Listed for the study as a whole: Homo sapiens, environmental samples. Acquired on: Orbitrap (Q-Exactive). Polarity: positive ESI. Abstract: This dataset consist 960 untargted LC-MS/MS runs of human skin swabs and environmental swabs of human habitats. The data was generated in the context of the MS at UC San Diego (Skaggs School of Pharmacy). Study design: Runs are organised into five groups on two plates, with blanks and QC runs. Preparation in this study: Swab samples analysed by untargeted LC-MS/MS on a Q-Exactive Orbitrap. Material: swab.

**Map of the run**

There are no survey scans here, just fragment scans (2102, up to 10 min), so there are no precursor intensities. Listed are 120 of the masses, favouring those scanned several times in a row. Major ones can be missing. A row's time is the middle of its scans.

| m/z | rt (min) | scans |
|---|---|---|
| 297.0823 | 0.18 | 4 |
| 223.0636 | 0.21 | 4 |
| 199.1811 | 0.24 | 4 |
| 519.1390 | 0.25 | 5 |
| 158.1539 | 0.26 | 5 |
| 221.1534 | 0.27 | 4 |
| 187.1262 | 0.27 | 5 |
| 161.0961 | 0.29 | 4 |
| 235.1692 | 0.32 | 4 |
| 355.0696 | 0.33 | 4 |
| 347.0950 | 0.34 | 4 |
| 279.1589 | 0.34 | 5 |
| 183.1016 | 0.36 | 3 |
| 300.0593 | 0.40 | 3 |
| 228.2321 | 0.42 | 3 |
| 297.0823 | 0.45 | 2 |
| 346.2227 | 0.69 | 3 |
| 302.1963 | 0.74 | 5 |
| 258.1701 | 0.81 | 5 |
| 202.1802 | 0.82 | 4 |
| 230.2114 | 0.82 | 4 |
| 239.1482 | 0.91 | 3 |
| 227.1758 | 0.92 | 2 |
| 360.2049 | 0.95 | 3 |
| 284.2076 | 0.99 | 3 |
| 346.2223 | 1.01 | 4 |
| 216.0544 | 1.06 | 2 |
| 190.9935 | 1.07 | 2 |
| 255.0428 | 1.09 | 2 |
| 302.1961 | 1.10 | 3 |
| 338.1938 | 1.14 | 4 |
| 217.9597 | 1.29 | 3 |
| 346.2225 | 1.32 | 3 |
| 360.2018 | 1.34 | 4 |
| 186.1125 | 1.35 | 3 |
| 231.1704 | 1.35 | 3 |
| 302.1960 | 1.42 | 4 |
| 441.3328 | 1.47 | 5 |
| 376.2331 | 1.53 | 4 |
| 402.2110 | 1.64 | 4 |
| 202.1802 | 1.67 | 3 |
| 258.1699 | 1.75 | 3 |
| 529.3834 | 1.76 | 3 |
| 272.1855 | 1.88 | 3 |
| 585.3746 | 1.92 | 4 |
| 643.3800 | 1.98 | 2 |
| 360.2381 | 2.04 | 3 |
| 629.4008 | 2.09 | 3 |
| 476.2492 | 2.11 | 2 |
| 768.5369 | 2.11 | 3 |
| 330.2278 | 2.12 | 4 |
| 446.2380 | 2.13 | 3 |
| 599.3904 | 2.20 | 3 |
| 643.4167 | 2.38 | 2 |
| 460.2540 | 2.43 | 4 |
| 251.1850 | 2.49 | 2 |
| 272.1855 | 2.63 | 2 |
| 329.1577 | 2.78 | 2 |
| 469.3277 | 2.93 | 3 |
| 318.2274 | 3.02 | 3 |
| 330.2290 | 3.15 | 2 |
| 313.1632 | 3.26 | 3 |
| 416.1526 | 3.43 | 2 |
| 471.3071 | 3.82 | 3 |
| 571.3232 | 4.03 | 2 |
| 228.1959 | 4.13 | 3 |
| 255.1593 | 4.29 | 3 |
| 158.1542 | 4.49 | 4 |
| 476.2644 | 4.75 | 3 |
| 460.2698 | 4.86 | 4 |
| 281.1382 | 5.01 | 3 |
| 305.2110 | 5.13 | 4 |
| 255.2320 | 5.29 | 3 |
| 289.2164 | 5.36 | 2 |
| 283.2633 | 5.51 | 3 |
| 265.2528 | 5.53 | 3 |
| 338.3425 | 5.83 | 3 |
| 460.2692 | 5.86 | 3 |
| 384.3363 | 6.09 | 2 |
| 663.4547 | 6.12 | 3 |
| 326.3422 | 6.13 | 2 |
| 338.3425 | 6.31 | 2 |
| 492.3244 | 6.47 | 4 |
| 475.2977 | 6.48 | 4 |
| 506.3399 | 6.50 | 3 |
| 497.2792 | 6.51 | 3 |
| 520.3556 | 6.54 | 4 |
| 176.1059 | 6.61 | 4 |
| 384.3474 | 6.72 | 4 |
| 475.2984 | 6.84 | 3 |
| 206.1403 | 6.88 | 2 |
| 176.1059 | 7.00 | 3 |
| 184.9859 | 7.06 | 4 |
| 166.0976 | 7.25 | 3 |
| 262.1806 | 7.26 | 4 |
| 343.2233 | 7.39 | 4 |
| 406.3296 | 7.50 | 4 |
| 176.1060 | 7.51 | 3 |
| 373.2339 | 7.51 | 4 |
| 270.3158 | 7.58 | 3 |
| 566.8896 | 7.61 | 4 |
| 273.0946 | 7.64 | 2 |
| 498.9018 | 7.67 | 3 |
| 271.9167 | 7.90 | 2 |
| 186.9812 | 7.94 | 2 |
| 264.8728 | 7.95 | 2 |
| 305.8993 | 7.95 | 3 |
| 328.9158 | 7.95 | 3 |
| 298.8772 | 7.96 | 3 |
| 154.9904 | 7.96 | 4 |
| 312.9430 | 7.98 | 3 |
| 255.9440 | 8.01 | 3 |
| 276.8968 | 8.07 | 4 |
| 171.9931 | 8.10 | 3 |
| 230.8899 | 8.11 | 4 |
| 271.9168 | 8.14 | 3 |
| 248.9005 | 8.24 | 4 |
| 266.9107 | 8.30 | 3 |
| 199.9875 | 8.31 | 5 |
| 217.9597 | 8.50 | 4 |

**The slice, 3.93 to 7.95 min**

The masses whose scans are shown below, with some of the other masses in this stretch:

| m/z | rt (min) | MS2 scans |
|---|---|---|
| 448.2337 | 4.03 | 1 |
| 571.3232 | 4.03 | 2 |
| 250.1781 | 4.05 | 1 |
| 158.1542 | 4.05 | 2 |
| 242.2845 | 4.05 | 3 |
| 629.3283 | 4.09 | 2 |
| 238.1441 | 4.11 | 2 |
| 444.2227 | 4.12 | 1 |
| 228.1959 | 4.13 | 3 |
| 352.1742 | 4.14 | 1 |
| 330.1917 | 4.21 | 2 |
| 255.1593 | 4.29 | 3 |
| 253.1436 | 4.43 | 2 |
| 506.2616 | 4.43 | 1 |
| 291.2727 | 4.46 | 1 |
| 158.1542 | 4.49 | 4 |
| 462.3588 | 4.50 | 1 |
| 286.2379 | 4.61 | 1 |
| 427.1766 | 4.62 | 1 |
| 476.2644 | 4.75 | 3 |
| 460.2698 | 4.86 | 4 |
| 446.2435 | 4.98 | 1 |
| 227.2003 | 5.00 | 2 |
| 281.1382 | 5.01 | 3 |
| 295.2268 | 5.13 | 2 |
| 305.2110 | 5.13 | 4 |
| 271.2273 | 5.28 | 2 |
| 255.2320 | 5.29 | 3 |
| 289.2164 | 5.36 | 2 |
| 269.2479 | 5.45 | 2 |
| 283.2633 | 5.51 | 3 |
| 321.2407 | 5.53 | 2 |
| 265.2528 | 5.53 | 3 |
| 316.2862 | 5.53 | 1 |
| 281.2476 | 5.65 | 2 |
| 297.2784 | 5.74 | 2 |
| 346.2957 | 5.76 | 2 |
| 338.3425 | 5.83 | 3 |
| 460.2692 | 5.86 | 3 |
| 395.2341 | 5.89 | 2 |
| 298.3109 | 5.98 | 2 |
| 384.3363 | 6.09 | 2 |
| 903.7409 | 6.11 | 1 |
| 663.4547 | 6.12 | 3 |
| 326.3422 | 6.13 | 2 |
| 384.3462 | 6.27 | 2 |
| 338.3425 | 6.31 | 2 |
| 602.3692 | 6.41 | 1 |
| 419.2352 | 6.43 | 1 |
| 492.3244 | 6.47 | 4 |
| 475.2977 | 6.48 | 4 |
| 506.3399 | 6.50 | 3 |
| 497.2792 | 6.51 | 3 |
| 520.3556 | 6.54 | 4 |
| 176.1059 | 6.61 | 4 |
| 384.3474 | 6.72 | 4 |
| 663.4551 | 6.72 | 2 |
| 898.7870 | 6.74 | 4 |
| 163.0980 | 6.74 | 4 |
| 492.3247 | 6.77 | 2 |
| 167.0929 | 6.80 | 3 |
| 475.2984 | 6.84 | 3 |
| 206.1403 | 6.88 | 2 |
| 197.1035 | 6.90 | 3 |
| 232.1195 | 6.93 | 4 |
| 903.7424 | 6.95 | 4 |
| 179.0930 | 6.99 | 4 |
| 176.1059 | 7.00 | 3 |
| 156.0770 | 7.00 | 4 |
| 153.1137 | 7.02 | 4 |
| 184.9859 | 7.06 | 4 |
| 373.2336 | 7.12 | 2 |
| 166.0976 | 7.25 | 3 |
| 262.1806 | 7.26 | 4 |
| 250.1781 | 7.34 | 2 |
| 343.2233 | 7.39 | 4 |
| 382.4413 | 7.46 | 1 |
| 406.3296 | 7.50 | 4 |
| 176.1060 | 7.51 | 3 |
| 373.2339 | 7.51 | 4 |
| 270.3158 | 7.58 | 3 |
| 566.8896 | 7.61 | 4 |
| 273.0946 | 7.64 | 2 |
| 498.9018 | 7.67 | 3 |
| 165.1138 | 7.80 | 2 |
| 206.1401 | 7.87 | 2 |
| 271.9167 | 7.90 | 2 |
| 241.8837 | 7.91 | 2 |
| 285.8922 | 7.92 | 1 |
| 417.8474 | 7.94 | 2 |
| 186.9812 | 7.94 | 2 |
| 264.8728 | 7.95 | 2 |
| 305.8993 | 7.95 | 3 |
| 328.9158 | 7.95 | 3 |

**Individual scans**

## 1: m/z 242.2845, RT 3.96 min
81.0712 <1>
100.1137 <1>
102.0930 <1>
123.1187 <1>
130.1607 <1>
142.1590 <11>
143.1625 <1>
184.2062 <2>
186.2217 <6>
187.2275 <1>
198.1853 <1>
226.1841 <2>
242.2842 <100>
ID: Tentatively Tetrabutylammonium, CCCC[N+](CCCC)(CCCC)CCCC (C16H36N, [M]+). (p = 0.54). Likely class: Organonitrogen compounds. This scan alone may not settle the call.
Ranked candidates for C16H36N [M]+: Tetrabutylammonium, CCCC[N+](CCCC)(CCCC)CCCC (0.54); dibutyl-bis(2-methylpropyl)azanium, CCCC[N+](CCCC)(CC(C)C)CC(C)C (0.04); tributyl(2-methylpropyl)azanium, CCCC[N+](CCCC)(CCCC)CC(C)C (0.04); not listed (0.38)
Fragment ions: 142.1590 C9H20N+; 184.2062 C12H26N+ (loss of C4H10); 186.2217 C12H28N+ (loss of C4H8); 242.2842 C16H36N+ (precursor)

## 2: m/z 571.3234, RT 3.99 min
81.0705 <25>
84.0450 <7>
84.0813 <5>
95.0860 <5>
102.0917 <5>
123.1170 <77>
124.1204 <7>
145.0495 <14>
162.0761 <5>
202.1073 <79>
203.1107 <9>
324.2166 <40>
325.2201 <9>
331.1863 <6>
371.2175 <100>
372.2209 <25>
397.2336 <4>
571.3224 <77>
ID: Fragments with one fitting formula: 84.0813 C5H10N+, 84.0450 C4H6NO+, 81.0705 C6H9+.

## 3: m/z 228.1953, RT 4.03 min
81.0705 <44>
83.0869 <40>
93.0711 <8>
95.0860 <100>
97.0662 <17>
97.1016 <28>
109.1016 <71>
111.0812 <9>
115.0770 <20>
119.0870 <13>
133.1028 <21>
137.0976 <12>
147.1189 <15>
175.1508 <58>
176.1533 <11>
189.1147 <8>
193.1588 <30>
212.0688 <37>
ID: Composition C13H26NO2+; not identified further. This scan alone may not settle the call. (p = 0.98).
Fragment ions: 81.0705 C6H9+; 93.0711 C7H9+; 95.0860 C7H11+; 97.1016 C7H13+; 109.1016 C8H13+; 111.0812 C7H11O+; 193.1588 C13H21O+ (loss of H2O + NH3)

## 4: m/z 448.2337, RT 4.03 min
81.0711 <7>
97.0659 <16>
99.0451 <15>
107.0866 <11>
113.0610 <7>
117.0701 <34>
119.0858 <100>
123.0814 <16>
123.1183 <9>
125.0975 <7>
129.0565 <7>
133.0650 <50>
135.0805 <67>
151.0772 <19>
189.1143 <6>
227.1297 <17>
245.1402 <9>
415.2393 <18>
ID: Ion C24H34NO7+, likely [M+NH4]+ of C24H30O7; structure open. (p = 0.79).
Fragment ions: 81.0711 C6H9+; 97.0659 C6H9O+; 99.0451 C5H7O2+; 107.0866 C8H11+; 113.0610 C6H9O2+; 117.0701 C9H9+; 119.0858 C9H11+; 123.0814 C8H11O+; 125.0975 C8H13O+; 133.0650 C9H9O+; 135.0805 C9H11O+; 227.1297 C12H19O4+; 245.1402 C12H21O5+

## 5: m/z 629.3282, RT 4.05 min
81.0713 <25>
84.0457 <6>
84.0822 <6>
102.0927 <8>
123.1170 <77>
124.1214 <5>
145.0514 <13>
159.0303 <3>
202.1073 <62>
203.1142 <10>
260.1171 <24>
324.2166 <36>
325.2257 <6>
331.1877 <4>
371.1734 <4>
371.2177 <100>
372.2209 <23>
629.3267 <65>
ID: Fragments with one fitting formula: 145.0514 C7H5N4+.

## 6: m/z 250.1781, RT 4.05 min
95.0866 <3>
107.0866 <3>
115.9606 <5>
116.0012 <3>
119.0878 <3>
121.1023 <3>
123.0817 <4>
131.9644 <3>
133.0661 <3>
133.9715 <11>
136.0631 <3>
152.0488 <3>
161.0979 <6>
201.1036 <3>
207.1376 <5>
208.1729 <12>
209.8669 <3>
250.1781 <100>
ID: Composition C13H25NNaO2+; not identified further. Another ion of the same compound would help confirm this.

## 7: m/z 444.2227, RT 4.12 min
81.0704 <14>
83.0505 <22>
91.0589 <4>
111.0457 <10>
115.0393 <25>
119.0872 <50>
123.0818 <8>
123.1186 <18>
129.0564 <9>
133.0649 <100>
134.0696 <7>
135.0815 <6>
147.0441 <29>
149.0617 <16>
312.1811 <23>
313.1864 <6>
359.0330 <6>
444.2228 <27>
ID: Best ion formula, uncertain: C21H34NO9+. (p = 0.79).
Fragment ions: 81.0704 C6H9+; 115.0393 C5H7O3+; 123.0818 C8H11O+; 133.0649 C9H9O+; 135.0815 C9H11O+; 147.0441 C9H7O2+; 312.1811 C16H26NO5+; 444.2228 C21H34NO9+ (precursor)

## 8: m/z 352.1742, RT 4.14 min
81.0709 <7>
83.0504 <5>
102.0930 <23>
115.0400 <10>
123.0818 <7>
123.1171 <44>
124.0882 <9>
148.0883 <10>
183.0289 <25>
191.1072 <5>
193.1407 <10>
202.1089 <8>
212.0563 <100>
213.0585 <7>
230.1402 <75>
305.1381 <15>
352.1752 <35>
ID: Fragments with one fitting formula: 115.0400 C5H7O3+, 81.0709 C6H9+. Tentative formulas, best first: C18H26NO6+, score 0.32.

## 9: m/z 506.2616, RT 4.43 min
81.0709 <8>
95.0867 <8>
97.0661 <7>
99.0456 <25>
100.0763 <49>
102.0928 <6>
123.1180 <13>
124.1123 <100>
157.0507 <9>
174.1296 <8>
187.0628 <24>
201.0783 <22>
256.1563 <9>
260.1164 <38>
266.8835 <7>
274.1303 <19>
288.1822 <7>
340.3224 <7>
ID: Fragments with one fitting formula: 124.1123 C8H14N+, 100.0763 C5H10NO+, 81.0709 C6H9+.

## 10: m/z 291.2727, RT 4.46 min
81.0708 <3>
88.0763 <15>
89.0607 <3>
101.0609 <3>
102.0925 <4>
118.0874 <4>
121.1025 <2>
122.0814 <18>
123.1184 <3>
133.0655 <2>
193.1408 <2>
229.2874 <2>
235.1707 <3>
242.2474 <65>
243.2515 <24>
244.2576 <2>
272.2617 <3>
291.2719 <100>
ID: Best ion formula, uncertain: C16H36NO3+. What was isolated is the M+1 isotope of that ion.

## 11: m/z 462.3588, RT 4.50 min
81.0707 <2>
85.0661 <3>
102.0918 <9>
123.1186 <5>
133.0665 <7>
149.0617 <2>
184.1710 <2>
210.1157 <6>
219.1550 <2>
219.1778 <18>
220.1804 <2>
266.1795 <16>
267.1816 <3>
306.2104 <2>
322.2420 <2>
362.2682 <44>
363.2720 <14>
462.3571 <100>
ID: Composition C28H48NO4+; not identified further. This scan alone may not settle the call.

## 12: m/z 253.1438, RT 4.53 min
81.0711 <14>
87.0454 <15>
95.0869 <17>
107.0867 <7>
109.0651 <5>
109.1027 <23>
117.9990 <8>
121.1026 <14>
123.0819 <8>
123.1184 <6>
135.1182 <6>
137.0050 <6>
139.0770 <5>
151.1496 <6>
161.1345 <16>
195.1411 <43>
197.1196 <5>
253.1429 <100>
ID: Best ion formula, uncertain: C14H21O4+.

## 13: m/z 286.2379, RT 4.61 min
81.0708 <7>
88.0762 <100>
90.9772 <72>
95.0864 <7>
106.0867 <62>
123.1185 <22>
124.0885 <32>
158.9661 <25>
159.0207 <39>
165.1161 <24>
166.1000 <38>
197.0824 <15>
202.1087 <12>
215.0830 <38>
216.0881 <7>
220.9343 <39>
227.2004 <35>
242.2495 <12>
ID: Ion C16H32NO3+, likely [M+H]+ of C16H31NO3; structure open. Some main peaks are unassigned, so the spectrum may be mixed.

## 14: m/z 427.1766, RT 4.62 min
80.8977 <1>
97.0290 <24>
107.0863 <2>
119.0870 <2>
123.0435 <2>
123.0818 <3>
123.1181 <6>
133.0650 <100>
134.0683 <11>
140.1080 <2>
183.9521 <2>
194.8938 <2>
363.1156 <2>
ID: Fragments with one fitting formula: 97.0290 C5H5O2+. Tentative formulas, best first: C25H23N4O3+, score 0.37.

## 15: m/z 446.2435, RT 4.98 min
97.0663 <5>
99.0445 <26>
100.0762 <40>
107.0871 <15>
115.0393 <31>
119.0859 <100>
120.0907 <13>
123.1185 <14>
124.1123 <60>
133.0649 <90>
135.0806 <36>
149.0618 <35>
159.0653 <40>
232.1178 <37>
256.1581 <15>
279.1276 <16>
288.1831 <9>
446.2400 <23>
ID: Fragments with one fitting formula: 124.1123 C8H14N+, 119.0859 C9H11+, 115.0393 C5H7O3+, 100.0762 C5H10NO+, 99.0445 C5H7O2+.

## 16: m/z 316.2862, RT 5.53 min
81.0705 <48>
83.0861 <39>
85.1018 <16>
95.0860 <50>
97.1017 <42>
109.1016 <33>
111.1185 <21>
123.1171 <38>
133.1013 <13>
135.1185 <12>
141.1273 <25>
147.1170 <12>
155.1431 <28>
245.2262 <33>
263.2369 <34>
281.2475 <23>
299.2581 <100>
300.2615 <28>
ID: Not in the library, but it fragments like Heptadecanoyl Ethanolamide (CCCCCCCCCCCCCCCCC(=O)NCCO) offset by +1.9793 = +O -CH2. Ion C18H38NO3+, neutral C18H37NO3. The formula is firmer than the structure.
Fragment ions: 81.0705 C6H9+; 83.0861 C6H11+; 85.1018 C6H13+; 95.0860 C7H11+; 97.1017 C7H13+; 109.1016 C8H13+; 147.1170 C11H15+; 245.2262 C18H29+; 263.2369 C18H31O+ (loss of 2 H2O + NH3); 281.2475 C18H33O2+ (loss of H2O + NH3); 299.2581 C18H35O3+ (loss of NH3)

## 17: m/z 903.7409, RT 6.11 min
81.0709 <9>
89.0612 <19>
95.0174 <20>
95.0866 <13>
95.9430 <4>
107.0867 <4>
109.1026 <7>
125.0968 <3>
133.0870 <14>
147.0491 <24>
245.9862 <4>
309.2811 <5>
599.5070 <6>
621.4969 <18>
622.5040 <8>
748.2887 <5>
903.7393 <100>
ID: Composition C57H100NaO6+; not identified further. This scan alone may not settle the call.

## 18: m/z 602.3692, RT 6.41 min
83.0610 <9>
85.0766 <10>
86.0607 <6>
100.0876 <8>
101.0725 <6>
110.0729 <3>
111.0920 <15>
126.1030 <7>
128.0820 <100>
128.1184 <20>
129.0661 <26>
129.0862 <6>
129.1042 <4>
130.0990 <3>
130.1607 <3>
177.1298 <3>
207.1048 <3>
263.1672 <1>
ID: Fragments with one fitting formula: 129.0661 C5H9N2O2+, 128.1184 C6H14N3+, 128.0820 C5H10N3O+, 126.1030 C6H12N3+, 111.0920 C6H11N2+, 86.0607 C4H8NO+, 85.0766 C4H9N2+, 83.0610 C4H7N2+.

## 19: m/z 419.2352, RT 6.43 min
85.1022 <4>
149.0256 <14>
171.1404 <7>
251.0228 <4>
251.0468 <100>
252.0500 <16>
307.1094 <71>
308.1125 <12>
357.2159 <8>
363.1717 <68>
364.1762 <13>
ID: Best ion formula, uncertain: C24H36O4P+. (p = 0.64).
Fragment ions: 251.0468 C12H12O4P+; 307.1094 C16H20O4P+; 363.1717 C20H28O4P+ (loss of C4H8)

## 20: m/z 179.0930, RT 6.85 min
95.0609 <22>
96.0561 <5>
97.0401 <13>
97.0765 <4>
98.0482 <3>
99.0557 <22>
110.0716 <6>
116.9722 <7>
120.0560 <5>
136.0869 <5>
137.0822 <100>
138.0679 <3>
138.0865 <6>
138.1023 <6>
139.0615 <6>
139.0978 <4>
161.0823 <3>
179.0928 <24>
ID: Composition C8H11N4O+; not identified further. (p = 0.96).
Fragment ions: 95.0609 C5H7N2+ (loss of C3H4N2O); 96.0561 C4H6N3+ (loss of C4H5NO); 97.0401 C4H5N2O+ (loss of C4H6N2); 99.0557 C4H7N2O+ (loss of C4H4N2); 110.0716 C5H8N3+ (loss of C3H3NO); 120.0560 C6H6N3+ (loss of C2H5NO); 136.0869 C7H10N3+ (loss of HNCO); 137.0822 C6H9N4+ (loss of C2H2O); 139.0615 C5H7N4O+ (loss of C3H4); 179.0928 C8H11N4O+ (precursor)

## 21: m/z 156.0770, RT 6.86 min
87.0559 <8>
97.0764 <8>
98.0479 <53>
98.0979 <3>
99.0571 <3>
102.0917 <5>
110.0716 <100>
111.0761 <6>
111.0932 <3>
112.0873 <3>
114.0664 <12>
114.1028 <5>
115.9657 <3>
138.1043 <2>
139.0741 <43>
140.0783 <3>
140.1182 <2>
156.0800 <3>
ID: Ion C6H10N3O2+, likely [M+H]+ of C6H9N3O2; structure open. (p = 0.80).
Fragment ions: 87.0559 C3H7N2O+ (loss of C3H3NO); 97.0764 C5H9N2+ (loss of CHNO2); 110.0716 C5H8N3+ (loss of CH2O2); 114.0664 C4H8N3O+ (loss of C2H2O); 139.0741 C6H9N3O+•

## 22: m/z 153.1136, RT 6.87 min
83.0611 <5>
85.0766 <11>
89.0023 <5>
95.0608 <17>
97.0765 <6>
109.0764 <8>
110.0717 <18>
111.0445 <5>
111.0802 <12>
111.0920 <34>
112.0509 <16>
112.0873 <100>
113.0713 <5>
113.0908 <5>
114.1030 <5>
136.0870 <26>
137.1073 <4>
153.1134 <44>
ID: Composition C7H13N4+; not identified further. (p = 1.00).
Fragment ions: 83.0611 C4H7N2+ (loss of C3H6N2); 85.0766 C4H9N2+ (loss of C3H4N2); 95.0608 C5H7N2+ (loss of C2H6N2); 97.0765 C5H9N2+ (loss of C2H4N2); 109.0764 C6H9N2+ (loss of CH4N2); 110.0717 C5H8N3+ (loss of C2H5N); 111.0920 C6H11N2+ (loss of CH2N2); 112.0873 C5H10N3+ (loss of C2H3N); 114.1030 C5H12N3+ (loss of C2HN); 136.0870 C7H10N3+ (loss of NH3); 153.1134 C7H13N4+ (precursor)

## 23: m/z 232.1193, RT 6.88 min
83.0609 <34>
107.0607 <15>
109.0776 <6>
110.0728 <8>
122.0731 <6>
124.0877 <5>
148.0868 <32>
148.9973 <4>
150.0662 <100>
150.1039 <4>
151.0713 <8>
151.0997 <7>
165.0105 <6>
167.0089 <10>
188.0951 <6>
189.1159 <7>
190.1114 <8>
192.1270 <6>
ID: Composition C11H14N5O+; not identified further. Another ion of the same compound would help confirm this. (p = 0.90).
Fragment ions: 83.0609 C4H7N2+; 107.0607 C6H7N2+; 124.0877 C6H10N3+; 148.0868 C8H10N3+ (loss of C3H4N2O); 150.0662 C7H8N3O+ (loss of C4H6N2)

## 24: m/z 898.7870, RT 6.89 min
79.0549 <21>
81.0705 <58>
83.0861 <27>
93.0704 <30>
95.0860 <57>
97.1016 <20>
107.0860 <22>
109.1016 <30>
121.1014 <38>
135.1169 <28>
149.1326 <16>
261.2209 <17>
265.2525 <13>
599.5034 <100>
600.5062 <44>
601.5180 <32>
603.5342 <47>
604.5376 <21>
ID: [M+NH4]+ of TG 54:5, C57H100O6 (rule-based lipid annotation).
Fragment ions: 79.0549 C6H7+; 81.0705 C6H9+; 83.0861 C6H11+; 93.0704 C7H9+; 95.0860 C7H11+; 97.1016 C7H13+; 107.0860 C8H11+; 109.1016 C8H13+; 121.1014 C9H13+; 135.1169 C10H15+; 149.1326 C11H17+; 261.2209 C18H29O+; 265.2525 C18H33O+; 599.5034 C39H67O4+; 603.5342 C39H71O4+

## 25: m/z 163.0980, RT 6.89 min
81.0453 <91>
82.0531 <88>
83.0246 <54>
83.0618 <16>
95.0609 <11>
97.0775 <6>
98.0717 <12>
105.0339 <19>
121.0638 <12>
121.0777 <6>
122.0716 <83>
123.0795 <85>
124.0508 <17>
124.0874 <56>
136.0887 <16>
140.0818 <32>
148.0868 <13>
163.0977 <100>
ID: Composition C8H11N4+; not identified further. (p = 1.00).
Fragment ions: 81.0453 C4H5N2+ (loss of C4H6N2); 95.0609 C5H7N2+ (loss of C3H4N2); 98.0717 C4H8N3+ (loss of C4H3N); 121.0638 C6H7N3+•; 122.0716 C6H8N3+ (loss of C2H3N); 123.0795 C6H9N3+•; 124.0874 C6H10N3+ (loss of C2HN); 163.0977 C8H11N4+ (precursor)

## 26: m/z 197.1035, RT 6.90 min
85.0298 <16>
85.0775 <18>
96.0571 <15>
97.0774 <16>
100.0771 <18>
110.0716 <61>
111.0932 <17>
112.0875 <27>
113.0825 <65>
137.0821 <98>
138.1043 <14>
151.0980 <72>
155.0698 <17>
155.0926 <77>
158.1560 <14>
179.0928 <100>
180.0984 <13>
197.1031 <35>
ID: Ion C8H13N4O2+, likely [M+H]+ of C8H12N4O2; structure open. (p = 0.86).
Fragment ions: 110.0716 C5H8N3+ (loss of C3H5NO2); 112.0875 C5H10N3+ (loss of C3H3NO2); 113.0825 C4H9N4+ (loss of C4H4O2); 137.0821 C6H9N4+ (loss of C2H4O2); 151.0980 C7H11N4+ (loss of CH2O2); 155.0698 C6H9N3O2+•; 155.0926 C6H11N4O+ (loss of C2H2O); 179.0928 C8H11N4O+ (loss of H2O); 197.1031 C8H13N4O2+ (precursor)

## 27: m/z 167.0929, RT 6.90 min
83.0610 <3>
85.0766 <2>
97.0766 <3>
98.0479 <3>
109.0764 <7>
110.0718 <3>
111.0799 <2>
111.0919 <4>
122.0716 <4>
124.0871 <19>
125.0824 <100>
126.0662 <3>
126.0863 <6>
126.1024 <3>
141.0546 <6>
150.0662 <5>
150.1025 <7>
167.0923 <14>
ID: Composition C7H11N4O+; not identified further. (p = 0.98). Likely class: Organonitrogen compounds.
Fragment ions: 109.0764 C6H9N2+ (loss of CH2N2O); 124.0871 C6H10N3+ (loss of HNCO); 125.0824 C5H9N4+ (loss of C2H2O); 150.0662 C7H8N3O+ (loss of NH3); 167.0923 C7H11N4O+ (precursor)

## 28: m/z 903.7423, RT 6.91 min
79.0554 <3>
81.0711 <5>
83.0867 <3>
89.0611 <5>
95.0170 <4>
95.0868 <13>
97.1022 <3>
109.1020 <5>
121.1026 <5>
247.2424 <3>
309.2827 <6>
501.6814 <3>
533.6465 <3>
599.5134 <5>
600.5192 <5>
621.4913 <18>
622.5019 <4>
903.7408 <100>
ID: Best ion formula, uncertain: C57H100NaO6+.
Fragment ions: 79.0554 C6H7+; 81.0711 C6H9+; 83.0867 C6H11+; 95.0868 C7H11+; 97.1022 C7H13+; 109.1020 C8H13+; 121.1026 C9H13+; 247.2424 C18H31+; 621.4913 C41H65O4+; 903.7408 C57H100NaO6+ (precursor)

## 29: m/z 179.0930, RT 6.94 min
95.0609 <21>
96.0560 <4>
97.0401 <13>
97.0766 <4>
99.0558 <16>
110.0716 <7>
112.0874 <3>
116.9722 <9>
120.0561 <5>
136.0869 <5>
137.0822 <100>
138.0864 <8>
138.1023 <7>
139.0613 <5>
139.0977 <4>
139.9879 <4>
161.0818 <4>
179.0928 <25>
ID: Composition C8H11N4O+; not identified further. (p = 0.96).
Fragment ions: 95.0609 C5H7N2+ (loss of C3H4N2O); 97.0401 C4H5N2O+ (loss of C4H6N2); 97.0766 C5H9N2+ (loss of C3H2N2O); 99.0558 C4H7N2O+ (loss of C4H4N2); 110.0716 C5H8N3+ (loss of C3H3NO); 120.0561 C6H6N3+ (loss of C2H5NO); 136.0869 C7H10N3+ (loss of HNCO); 137.0822 C6H9N4+ (loss of C2H2O); 139.0613 C5H7N4O+ (loss of C3H4); 179.0928 C8H11N4O+ (precursor)

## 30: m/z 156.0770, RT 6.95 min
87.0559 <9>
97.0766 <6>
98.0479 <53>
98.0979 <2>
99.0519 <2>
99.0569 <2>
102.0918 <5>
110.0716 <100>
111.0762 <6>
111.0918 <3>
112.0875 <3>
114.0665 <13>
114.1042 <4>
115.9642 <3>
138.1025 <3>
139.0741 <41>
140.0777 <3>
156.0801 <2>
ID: Ion C6H10N3O2+, likely [M+H]+ of C6H9N3O2; structure open. (p = 0.80).
Fragment ions: 87.0559 C3H7N2O+ (loss of C3H3NO); 97.0766 C5H9N2+ (loss of CHNO2); 110.0716 C5H8N3+ (loss of CH2O2); 114.0665 C4H8N3O+ (loss of C2H2O); 139.0741 C6H9N3O+•

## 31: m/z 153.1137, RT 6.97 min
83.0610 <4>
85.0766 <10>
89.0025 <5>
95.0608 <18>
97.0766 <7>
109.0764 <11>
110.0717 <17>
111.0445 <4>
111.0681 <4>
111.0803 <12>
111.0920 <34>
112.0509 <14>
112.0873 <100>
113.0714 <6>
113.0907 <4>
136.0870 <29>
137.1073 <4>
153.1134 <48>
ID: Composition C7H13N4+; not identified further. (p = 1.00).
Fragment ions: 83.0610 C4H7N2+ (loss of C3H6N2); 85.0766 C4H9N2+ (loss of C3H4N2); 95.0608 C5H7N2+ (loss of C2H6N2); 97.0766 C5H9N2+ (loss of C2H4N2); 109.0764 C6H9N2+ (loss of CH4N2); 110.0717 C5H8N3+ (loss of C2H5N); 111.0920 C6H11N2+ (loss of CH2N2); 112.0873 C5H10N3+ (loss of C2H3N); 136.0870 C7H10N3+ (loss of NH3); 153.1134 C7H13N4+ (precursor)

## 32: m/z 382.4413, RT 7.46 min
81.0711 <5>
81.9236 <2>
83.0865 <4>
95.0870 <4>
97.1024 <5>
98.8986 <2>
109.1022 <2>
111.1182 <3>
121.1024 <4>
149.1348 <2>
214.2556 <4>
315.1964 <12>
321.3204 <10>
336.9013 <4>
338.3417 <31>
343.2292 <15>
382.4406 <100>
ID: Fragments with one fitting formula: 121.1024 C9H13+, 109.1022 C8H13+, 83.0865 C6H11+.

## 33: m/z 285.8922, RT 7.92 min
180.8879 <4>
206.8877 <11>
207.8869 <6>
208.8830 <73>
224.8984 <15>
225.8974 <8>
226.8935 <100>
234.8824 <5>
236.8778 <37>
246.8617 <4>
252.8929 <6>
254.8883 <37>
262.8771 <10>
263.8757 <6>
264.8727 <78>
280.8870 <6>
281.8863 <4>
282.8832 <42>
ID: Reads as inorganic or metal-containing ion. (p = 0.80)

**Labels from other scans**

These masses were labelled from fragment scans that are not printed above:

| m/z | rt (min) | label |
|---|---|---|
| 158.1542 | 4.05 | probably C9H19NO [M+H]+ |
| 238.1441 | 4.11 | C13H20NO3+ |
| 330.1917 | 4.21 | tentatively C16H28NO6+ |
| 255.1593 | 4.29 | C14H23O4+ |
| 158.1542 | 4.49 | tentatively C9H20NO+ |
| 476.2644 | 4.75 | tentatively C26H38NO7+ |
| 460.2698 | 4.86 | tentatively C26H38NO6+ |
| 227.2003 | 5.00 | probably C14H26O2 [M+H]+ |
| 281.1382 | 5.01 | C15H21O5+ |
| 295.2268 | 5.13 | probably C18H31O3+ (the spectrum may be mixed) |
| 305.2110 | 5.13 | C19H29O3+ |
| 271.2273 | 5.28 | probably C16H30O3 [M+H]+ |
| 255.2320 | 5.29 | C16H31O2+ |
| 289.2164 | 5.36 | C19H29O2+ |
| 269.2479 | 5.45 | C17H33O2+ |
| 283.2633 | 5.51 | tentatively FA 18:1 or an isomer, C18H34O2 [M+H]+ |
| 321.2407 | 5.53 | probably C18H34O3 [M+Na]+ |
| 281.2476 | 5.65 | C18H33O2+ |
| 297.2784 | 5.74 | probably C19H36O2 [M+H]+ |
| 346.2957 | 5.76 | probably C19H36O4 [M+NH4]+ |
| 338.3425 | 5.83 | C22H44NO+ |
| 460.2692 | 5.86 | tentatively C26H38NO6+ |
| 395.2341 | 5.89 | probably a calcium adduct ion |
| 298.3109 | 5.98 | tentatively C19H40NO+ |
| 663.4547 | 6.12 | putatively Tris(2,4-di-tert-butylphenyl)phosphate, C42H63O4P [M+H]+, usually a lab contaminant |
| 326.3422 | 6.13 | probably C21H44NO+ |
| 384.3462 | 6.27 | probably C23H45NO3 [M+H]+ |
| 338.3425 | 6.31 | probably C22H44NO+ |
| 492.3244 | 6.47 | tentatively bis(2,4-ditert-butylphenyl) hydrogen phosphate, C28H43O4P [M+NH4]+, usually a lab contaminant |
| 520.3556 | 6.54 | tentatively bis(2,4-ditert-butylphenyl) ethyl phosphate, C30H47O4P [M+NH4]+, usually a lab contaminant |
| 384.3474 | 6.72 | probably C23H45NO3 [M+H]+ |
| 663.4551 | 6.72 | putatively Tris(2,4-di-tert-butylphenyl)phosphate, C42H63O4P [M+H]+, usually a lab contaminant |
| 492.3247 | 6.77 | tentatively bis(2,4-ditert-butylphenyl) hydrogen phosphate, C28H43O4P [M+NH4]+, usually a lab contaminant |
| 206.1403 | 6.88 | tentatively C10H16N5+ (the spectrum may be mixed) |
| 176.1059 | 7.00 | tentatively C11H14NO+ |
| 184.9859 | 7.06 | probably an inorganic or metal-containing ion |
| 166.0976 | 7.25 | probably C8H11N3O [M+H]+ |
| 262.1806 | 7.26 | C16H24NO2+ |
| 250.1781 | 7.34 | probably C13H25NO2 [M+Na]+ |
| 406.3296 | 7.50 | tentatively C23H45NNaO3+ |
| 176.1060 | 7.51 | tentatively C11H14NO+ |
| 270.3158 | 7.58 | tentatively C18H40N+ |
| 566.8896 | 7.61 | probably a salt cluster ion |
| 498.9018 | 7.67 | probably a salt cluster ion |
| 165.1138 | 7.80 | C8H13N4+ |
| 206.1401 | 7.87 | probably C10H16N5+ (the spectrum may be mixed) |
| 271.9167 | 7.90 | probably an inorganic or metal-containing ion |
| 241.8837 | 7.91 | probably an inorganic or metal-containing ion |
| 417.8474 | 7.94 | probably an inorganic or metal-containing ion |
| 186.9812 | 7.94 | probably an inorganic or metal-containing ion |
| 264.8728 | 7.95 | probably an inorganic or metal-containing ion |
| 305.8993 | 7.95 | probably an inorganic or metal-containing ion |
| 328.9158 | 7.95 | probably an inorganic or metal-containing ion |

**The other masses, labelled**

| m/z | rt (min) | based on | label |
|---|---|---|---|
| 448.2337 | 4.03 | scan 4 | probably C24H30O7 [M+NH4]+ |
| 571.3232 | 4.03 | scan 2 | unknown |
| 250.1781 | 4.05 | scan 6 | probably C13H25NNaO2+ |
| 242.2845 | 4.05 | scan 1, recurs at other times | tentatively Tetrabutylammonium, C16H36N [M]+, usually a lab contaminant (perhaps background, or a peak's tail) |
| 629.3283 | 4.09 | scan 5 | unknown |
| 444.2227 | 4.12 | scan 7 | tentatively C21H34NO9+ |
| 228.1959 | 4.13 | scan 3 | probably C13H26NO2+ |
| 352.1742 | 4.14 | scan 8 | unknown |
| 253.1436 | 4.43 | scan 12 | tentatively C14H21O4+ |
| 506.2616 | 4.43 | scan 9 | unknown |
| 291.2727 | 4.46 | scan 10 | perhaps an isotope peak of C16H36NO3+ |
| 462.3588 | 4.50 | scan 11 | probably C28H48NO4+ |
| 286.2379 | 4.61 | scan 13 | probably C16H31NO3 [M+H]+ (the spectrum may be mixed) |
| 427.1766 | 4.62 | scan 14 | unknown |
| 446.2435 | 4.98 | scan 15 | unknown |
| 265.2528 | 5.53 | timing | probably [M+H-H2O]+ of the molecule that gives 283.2633 (tentatively FA 18:1 or an isomer) |
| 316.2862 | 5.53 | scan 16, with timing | probably [M+NH4]+ of the molecule that gives 321.2407 (C18H34O3) |
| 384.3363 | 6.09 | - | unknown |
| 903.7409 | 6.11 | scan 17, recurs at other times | probably C57H100NaO6+ (perhaps background, or a peak's tail) |
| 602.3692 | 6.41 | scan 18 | unknown |
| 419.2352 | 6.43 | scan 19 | tentatively C24H36O4P+ |
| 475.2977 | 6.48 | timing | probably [M+H]+ of the molecule that gives 492.3244 (C28H43O4P), usually a lab contaminant |
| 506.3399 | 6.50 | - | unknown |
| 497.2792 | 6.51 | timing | probably [M+Na]+ of the molecule that gives 492.3244 (C28H43O4P), usually a lab contaminant |
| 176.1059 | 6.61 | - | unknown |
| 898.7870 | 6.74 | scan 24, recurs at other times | TG 54:5, C57H100O6 [M+NH4]+ (perhaps background, or a peak's tail) |
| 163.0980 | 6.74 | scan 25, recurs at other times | C8H11N4+ (perhaps background, or a peak's tail) |
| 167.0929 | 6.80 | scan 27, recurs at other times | C7H11N4O+ (perhaps background, or a peak's tail) |
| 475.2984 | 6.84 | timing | probably [M+H]+ of the molecule that gives 492.3247 (C28H43O4P), usually a lab contaminant |
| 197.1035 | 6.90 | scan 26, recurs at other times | probably C8H12N4O2 [M+H]+ (perhaps background, or a peak's tail) |
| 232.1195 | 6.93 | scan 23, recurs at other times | probably C11H14N5O+ (perhaps background, or a peak's tail) |
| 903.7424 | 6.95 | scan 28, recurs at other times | tentatively C57H100NaO6+ (perhaps background, or a peak's tail) |
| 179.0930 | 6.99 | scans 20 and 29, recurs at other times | C8H11N4O+ (perhaps background, or a peak's tail) |
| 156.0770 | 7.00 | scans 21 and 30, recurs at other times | probably C6H9N3O2 [M+H]+ (perhaps background, or a peak's tail) |
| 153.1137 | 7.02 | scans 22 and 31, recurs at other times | C7H13N4+ (perhaps background, or a peak's tail) |
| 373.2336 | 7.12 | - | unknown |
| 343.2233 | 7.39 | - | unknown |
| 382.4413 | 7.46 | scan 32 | unknown |
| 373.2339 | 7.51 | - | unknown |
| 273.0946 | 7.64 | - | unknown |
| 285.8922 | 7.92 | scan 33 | probably an inorganic or metal-containing ion |

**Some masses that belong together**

- At 5.51 min, 2 masses probably come from one molecule, tentatively FA 18:1 or an isomer (C18H34O2): 283.2633 [M+H]+ and 265.2528 [M+H-H2O]+.
- At 5.53 min, 2 masses probably come from one molecule, C18H34O3: 321.2407 [M+Na]+ and 316.2862 [M+NH4]+.
- At 6.47 min, 3 masses probably come from one molecule, tentatively bis(2,4-ditert-butylphenyl) hydrogen phosphate (C28H43O4P), usually a lab contaminant: 492.3244 [M+NH4]+, 475.2977 [M+H]+ and 497.2792 [M+Na]+.
- At 6.77 min, 2 masses probably come from one molecule, tentatively bis(2,4-ditert-butylphenyl) hydrogen phosphate (C28H43O4P), usually a lab contaminant: 492.3247 [M+NH4]+ and 475.2984 [M+H]+.